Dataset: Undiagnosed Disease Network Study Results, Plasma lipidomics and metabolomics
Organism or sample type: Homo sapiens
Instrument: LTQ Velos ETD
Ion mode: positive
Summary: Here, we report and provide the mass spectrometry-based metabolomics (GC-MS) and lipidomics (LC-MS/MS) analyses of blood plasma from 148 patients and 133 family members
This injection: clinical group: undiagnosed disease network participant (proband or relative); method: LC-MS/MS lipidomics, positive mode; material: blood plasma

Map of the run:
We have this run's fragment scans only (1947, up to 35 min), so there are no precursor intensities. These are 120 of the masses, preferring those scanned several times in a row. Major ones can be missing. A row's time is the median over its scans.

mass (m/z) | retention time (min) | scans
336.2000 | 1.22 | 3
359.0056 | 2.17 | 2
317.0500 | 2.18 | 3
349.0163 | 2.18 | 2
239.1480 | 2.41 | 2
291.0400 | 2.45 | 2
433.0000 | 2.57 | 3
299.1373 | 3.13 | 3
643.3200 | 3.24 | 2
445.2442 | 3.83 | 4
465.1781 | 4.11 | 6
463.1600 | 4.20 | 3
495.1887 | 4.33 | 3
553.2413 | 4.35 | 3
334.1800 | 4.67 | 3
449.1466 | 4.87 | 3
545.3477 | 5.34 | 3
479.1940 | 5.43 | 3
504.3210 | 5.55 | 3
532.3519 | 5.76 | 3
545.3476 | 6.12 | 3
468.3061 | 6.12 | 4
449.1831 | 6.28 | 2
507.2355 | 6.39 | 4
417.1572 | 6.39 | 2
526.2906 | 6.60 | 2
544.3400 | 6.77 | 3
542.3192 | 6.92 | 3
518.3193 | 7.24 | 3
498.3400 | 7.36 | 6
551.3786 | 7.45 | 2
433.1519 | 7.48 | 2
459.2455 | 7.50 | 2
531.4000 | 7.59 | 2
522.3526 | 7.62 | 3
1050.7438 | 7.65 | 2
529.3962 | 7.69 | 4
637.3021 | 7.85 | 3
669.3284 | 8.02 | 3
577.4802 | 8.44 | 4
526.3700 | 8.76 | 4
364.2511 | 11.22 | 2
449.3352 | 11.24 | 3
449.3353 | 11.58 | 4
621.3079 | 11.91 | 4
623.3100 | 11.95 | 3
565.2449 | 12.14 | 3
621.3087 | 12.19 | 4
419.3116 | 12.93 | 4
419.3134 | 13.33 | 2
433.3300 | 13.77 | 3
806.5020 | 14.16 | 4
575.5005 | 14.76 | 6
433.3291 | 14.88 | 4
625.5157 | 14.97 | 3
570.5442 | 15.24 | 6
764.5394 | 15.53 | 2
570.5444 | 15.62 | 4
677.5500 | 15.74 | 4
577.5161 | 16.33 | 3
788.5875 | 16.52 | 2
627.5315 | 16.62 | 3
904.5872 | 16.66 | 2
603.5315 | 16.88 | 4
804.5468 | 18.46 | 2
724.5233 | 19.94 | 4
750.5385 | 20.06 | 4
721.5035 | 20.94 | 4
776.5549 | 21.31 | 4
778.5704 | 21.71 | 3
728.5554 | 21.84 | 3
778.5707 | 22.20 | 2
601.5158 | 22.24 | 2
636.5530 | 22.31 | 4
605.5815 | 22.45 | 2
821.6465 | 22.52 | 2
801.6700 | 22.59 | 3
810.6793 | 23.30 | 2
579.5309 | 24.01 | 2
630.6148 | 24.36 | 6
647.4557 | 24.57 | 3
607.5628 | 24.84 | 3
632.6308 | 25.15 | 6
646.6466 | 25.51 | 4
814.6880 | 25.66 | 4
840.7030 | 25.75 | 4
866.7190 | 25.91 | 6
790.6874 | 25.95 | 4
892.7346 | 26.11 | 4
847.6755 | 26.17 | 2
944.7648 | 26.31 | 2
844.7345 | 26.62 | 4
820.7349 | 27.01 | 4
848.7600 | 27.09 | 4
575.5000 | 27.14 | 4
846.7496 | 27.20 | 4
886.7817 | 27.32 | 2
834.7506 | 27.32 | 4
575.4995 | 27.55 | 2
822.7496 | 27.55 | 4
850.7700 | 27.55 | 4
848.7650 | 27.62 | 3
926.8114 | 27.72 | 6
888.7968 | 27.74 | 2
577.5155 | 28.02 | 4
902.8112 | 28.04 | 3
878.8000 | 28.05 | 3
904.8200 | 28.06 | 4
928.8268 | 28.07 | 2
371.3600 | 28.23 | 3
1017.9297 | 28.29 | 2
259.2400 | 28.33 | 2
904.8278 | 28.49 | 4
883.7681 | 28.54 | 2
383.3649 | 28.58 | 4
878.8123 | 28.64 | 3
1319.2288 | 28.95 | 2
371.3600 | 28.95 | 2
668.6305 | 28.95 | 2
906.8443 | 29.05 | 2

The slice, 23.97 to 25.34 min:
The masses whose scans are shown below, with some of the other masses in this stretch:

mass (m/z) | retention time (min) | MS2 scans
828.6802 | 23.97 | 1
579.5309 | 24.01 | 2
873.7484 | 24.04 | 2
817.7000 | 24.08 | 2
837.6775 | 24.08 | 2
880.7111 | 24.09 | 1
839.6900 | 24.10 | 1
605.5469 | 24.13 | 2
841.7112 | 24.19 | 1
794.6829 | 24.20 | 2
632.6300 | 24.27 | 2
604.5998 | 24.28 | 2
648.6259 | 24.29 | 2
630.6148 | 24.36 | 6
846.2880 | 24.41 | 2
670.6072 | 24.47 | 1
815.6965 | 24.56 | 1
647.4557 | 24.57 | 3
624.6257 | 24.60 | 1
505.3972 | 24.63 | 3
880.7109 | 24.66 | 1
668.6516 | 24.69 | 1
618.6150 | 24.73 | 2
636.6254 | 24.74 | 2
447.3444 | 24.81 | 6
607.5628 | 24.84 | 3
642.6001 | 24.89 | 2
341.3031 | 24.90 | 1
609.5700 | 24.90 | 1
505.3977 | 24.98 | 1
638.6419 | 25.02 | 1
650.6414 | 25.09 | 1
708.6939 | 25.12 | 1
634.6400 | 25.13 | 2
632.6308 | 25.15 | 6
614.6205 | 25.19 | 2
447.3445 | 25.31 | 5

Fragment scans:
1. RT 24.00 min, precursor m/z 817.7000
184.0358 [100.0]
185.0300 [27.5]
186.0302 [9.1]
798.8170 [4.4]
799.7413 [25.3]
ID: Tentative composition C47H96N2O6P+. What was isolated is the M+2 isotope of that ion.

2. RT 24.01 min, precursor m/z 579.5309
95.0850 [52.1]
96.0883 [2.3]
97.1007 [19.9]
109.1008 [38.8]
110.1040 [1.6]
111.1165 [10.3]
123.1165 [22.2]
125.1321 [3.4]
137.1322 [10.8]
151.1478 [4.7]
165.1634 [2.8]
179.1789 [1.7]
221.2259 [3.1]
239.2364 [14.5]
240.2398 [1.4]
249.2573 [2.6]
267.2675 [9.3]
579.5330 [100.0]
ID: Tentative composition C37H71O4+.
Assigned peaks: 579.5330 C37H71O4+ (precursor) | 267.2675 C18H35O+ | 249.2573 C18H33+ | 239.2364 C16H31O+ | 221.2259 C16H29+ | 165.1634 C12H21+ | 151.1478 C11H19+ | 137.1322 C10H17+ | 125.1321 C9H17+ | 123.1165 C9H15+ | 111.1165 C8H15+ | 109.1008 C8H13+ | 97.1007 C7H13+ | 95.0850 C7H11+

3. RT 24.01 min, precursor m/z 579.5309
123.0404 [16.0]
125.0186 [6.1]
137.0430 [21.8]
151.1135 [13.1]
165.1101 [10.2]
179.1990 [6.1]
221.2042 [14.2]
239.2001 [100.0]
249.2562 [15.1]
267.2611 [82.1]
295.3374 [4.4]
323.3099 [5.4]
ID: The ion is C37H71O4+. This scan alone may not settle the call.

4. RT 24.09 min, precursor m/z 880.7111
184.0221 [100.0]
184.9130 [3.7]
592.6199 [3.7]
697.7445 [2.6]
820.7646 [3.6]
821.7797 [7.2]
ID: Tentative composition C52H99NO7P+. Some main peaks are unassigned, so the spectrum may be mixed.

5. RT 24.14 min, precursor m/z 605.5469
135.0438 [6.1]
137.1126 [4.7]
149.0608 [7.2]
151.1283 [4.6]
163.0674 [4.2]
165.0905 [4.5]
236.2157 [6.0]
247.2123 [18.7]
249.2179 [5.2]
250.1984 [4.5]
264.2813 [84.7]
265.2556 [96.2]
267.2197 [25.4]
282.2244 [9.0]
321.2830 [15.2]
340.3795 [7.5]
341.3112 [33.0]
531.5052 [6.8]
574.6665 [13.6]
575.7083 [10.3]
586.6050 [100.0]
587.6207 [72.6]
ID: Tentative composition C39H73O4+.

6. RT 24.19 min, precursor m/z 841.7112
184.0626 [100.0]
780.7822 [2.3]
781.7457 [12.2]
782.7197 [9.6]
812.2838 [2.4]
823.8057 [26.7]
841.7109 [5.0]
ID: Probably SM 44:2;O2, C49H97N2O6P, as [M+H]+. This scan alone may not settle the call.
Assigned peaks: 841.7109 C49H98N2O6P+ (precursor) | 184.0626 C11H8N2O+•

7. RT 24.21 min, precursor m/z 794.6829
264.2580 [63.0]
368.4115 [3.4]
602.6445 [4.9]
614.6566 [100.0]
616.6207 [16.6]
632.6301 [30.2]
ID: Ion C48H92NO7+, likely [M+H-H2O]+ of C48H93NO8; structure open. This scan alone may not settle the call.
Assigned peaks: 632.6301 C42H82NO2+ | 614.6566 C43H84N+

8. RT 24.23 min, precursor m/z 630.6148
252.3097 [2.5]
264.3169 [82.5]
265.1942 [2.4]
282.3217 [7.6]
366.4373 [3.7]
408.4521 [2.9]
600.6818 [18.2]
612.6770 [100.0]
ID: Tentative composition C42H80NO2+. This scan alone may not settle the call. Some main peaks are unassigned, so the spectrum may be mixed.

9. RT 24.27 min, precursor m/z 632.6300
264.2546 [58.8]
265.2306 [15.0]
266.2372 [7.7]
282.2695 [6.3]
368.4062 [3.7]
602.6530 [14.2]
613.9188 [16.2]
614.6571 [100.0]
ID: The ion is C42H82NO2+. This scan alone may not settle the call. Some main peaks are unassigned, so the spectrum may be mixed.

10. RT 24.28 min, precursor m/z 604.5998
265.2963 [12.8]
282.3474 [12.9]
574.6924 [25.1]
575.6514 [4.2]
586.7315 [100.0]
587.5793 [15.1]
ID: Tentative composition C40H78NO2+. Some main peaks are unassigned, so the spectrum may be mixed.

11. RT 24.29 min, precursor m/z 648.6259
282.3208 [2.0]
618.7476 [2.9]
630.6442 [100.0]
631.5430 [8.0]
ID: Likely inorganic or metal-containing ion.

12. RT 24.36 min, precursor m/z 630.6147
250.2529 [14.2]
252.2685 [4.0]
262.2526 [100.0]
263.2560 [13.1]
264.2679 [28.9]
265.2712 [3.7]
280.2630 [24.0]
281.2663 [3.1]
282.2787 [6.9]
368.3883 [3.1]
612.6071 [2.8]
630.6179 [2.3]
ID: Tentatively the lipid Cer 42:2;O2 (C42H81NO3, [M+H-H2O]+).
Assigned peaks: 630.6179 C42H80NO2+ (precursor) | 282.2787 C18H36NO+ | 280.2630 C18H34NO+ | 264.2679 C18H34N+ | 262.2526 C18H32N+ | 252.2685 C17H34N+ | 250.2529 C17H32N+

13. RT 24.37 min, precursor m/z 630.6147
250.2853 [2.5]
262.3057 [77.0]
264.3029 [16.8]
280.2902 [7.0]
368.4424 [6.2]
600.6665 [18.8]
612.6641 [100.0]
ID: The ion is C42H80NO2+. This scan alone may not settle the call. Some main peaks are unassigned, so the spectrum may be mixed.

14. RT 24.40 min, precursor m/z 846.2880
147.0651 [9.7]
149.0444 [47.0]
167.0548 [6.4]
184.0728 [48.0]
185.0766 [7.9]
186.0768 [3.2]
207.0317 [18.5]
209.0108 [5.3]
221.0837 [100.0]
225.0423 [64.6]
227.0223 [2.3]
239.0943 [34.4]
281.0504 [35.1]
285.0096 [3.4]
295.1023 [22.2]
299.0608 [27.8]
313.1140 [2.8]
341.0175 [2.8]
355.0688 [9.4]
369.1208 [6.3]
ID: Small ions: 149.0444 C5H9O5+, 147.0651 C6H11O4+.

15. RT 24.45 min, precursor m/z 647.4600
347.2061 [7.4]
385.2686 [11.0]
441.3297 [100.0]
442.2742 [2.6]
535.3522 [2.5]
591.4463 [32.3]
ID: Tentative formulas, best first: C37H63N2O7+, score 0.48.

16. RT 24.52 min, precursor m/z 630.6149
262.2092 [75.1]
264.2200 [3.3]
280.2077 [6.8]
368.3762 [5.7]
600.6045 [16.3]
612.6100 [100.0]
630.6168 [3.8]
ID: Tentative composition C42H80NO2+. This scan alone may not settle the call.

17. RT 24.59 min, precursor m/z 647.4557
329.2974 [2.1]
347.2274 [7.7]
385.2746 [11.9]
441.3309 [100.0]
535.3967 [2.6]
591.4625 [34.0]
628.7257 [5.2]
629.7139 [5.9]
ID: Tentative composition C42H64O3P+. This scan alone may not settle the call.

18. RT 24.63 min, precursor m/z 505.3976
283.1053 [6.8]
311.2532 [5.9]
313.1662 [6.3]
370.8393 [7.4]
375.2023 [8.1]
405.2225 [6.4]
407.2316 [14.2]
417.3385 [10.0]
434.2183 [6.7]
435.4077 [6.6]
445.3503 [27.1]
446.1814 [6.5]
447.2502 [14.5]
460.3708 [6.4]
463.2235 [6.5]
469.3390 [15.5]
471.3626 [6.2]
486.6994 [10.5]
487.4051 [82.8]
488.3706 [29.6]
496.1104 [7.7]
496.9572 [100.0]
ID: Tentative composition C30H53N2O4+. This scan alone may not settle the call. Some main peaks are unassigned, so the spectrum may be mixed.

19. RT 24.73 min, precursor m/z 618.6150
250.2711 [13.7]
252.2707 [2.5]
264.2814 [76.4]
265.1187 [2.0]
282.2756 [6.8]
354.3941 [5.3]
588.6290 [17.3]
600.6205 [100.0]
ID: The ion is C41H80NO2+. This scan alone may not settle the call. Some main peaks are unassigned, so the spectrum may be mixed.

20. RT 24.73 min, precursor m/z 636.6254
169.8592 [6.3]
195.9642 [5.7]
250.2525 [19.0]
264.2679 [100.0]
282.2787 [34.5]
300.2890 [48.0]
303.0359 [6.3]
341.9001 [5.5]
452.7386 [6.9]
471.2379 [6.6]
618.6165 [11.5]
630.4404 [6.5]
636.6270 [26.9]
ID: Lipid: Cer 18:1;O2/23:0 (C41H81NO3, [M+H]+). Double-bond positions are not determined.
Assigned peaks: 636.6270 C41H82NO3+ (precursor) | 618.6165 C41H80NO2+ loss of H2O | 300.2890 C18H38NO2+ | 282.2787 C18H36NO+ | 264.2679 C18H34N+ | 250.2525 C17H32N+

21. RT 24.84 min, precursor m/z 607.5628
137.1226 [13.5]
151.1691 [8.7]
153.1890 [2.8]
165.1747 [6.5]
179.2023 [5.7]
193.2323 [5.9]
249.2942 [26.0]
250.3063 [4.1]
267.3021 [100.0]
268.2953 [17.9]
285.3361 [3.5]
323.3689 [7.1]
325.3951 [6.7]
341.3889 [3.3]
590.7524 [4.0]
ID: The ion is C39H75O4+. This scan alone may not settle the call.

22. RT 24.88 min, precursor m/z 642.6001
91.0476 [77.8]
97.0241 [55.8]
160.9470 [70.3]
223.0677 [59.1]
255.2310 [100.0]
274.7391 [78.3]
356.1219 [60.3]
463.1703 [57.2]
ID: Ion C39H80NO5+, likely [M+NH4]+ of C39H76O5; structure open.

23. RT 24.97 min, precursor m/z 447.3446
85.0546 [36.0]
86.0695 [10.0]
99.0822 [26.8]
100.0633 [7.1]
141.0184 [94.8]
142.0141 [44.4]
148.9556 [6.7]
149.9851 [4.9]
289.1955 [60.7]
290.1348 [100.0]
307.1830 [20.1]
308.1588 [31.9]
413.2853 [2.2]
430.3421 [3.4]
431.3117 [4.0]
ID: Tentative composition C28H47O4+. Some main peaks are unassigned, so the spectrum may be mixed.

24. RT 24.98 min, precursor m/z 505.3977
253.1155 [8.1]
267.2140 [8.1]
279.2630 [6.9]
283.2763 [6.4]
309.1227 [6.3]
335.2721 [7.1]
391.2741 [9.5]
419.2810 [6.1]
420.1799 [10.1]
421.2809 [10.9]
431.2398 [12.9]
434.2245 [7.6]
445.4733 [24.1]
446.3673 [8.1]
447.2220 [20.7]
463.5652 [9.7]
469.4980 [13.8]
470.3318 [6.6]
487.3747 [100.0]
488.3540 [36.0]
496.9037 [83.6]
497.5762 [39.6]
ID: Tentative composition C30H53N2O4+. This scan alone may not settle the call. Some main peaks are unassigned, so the spectrum may be mixed.

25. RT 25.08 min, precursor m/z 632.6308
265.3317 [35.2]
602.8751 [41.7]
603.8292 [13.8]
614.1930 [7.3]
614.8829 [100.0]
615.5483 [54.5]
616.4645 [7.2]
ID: Likely inorganic or metal-containing ion.

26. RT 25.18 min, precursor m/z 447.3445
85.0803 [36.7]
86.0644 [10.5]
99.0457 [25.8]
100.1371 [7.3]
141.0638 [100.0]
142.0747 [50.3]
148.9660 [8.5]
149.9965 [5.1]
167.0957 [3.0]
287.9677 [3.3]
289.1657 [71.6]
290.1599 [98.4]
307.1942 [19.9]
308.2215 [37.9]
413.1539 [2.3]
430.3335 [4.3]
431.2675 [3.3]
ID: Tentative composition C28H47O4+. This scan alone may not settle the call. Some main peaks are unassigned, so the spectrum may be mixed.

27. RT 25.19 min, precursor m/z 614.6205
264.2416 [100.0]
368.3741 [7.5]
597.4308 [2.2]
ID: The ion is C42H80NO+. This scan alone may not settle the call. Some main peaks are unassigned, so the spectrum may be mixed.

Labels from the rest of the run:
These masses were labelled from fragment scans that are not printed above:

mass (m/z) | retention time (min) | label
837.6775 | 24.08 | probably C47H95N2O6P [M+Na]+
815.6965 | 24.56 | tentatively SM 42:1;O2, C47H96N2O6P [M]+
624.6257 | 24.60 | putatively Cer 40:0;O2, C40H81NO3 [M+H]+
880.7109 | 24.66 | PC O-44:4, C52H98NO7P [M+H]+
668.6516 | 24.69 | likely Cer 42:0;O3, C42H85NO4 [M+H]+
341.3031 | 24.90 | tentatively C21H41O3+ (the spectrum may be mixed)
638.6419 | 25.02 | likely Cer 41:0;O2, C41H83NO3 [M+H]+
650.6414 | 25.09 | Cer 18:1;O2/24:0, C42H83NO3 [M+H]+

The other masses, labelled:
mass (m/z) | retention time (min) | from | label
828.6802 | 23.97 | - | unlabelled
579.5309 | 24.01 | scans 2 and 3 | tentatively C37H71O4+
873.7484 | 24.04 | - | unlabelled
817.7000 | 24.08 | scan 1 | perhaps an isotope peak of C47H96N2O6P+
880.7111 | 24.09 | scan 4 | tentatively C52H99NO7P+ (the spectrum may be mixed)
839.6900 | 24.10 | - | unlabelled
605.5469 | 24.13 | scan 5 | tentatively C39H73O4+
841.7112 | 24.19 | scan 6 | likely SM 44:2;O2, C49H97N2O6P [M+H]+
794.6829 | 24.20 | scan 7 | probably C48H93NO8 [M+H-H2O]+
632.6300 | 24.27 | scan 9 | probably C42H82NO2+ (the spectrum may be mixed)
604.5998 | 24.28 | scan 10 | tentatively C40H78NO2+ (the spectrum may be mixed)
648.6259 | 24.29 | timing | probably [M+H]+ of the molecule that gives 630.6148 (tentatively Cer 42:2;O2)
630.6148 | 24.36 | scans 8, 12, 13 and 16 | tentatively Cer 42:2;O2, C42H81NO3 [M+H-H2O]+
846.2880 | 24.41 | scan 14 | unlabelled
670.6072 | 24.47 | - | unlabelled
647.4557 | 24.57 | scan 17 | tentatively C42H64O3P+
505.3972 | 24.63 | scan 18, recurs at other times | tentatively C30H53N2O4+ (the spectrum may be mixed) (perhaps background, or a peak's tail)
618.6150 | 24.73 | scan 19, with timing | probably [M+H-H2O]+ of the molecule that gives 636.6254 (Cer 18:1;O2/23:0)
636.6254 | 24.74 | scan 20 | Cer 18:1;O2/23:0, C41H81NO3 [M+H]+
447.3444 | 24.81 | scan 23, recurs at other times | tentatively C28H47O4+ (the spectrum may be mixed) (perhaps background, or a peak's tail)
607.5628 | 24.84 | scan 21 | probably C39H75O4+
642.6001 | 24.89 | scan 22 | probably C39H76O5 [M+NH4]+
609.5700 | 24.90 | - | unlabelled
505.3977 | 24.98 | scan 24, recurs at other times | tentatively C30H53N2O4+ (the spectrum may be mixed) (perhaps background, or a peak's tail)
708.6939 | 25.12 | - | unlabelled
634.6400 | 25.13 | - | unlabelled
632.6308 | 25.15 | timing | probably [M+H-H2O]+ of the molecule that gives 650.6414 (Cer 18:1;O2/24:0)
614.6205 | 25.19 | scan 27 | probably C42H80NO+ (the spectrum may be mixed)
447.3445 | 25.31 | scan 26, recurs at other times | tentatively C28H47O4+ (the spectrum may be mixed) (perhaps background, or a peak's tail)

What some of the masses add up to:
- At 24.36 min, 2 masses probably come from one molecule, tentatively Cer 42:2;O2 (C42H81NO3): 630.6148 [M+H-H2O]+ and 648.6259 [M+H]+.
- At 24.74 min, 2 masses probably come from one molecule, Cer 18:1;O2/23:0 (C41H81NO3): 636.6254 [M+H]+ and 618.6150 [M+H-H2O]+.
- At 25.09 min, 2 masses probably come from one molecule, Cer 18:1;O2/24:0 (C42H83NO3): 650.6414 [M+H]+ and 632.6308 [M+H-H2O]+.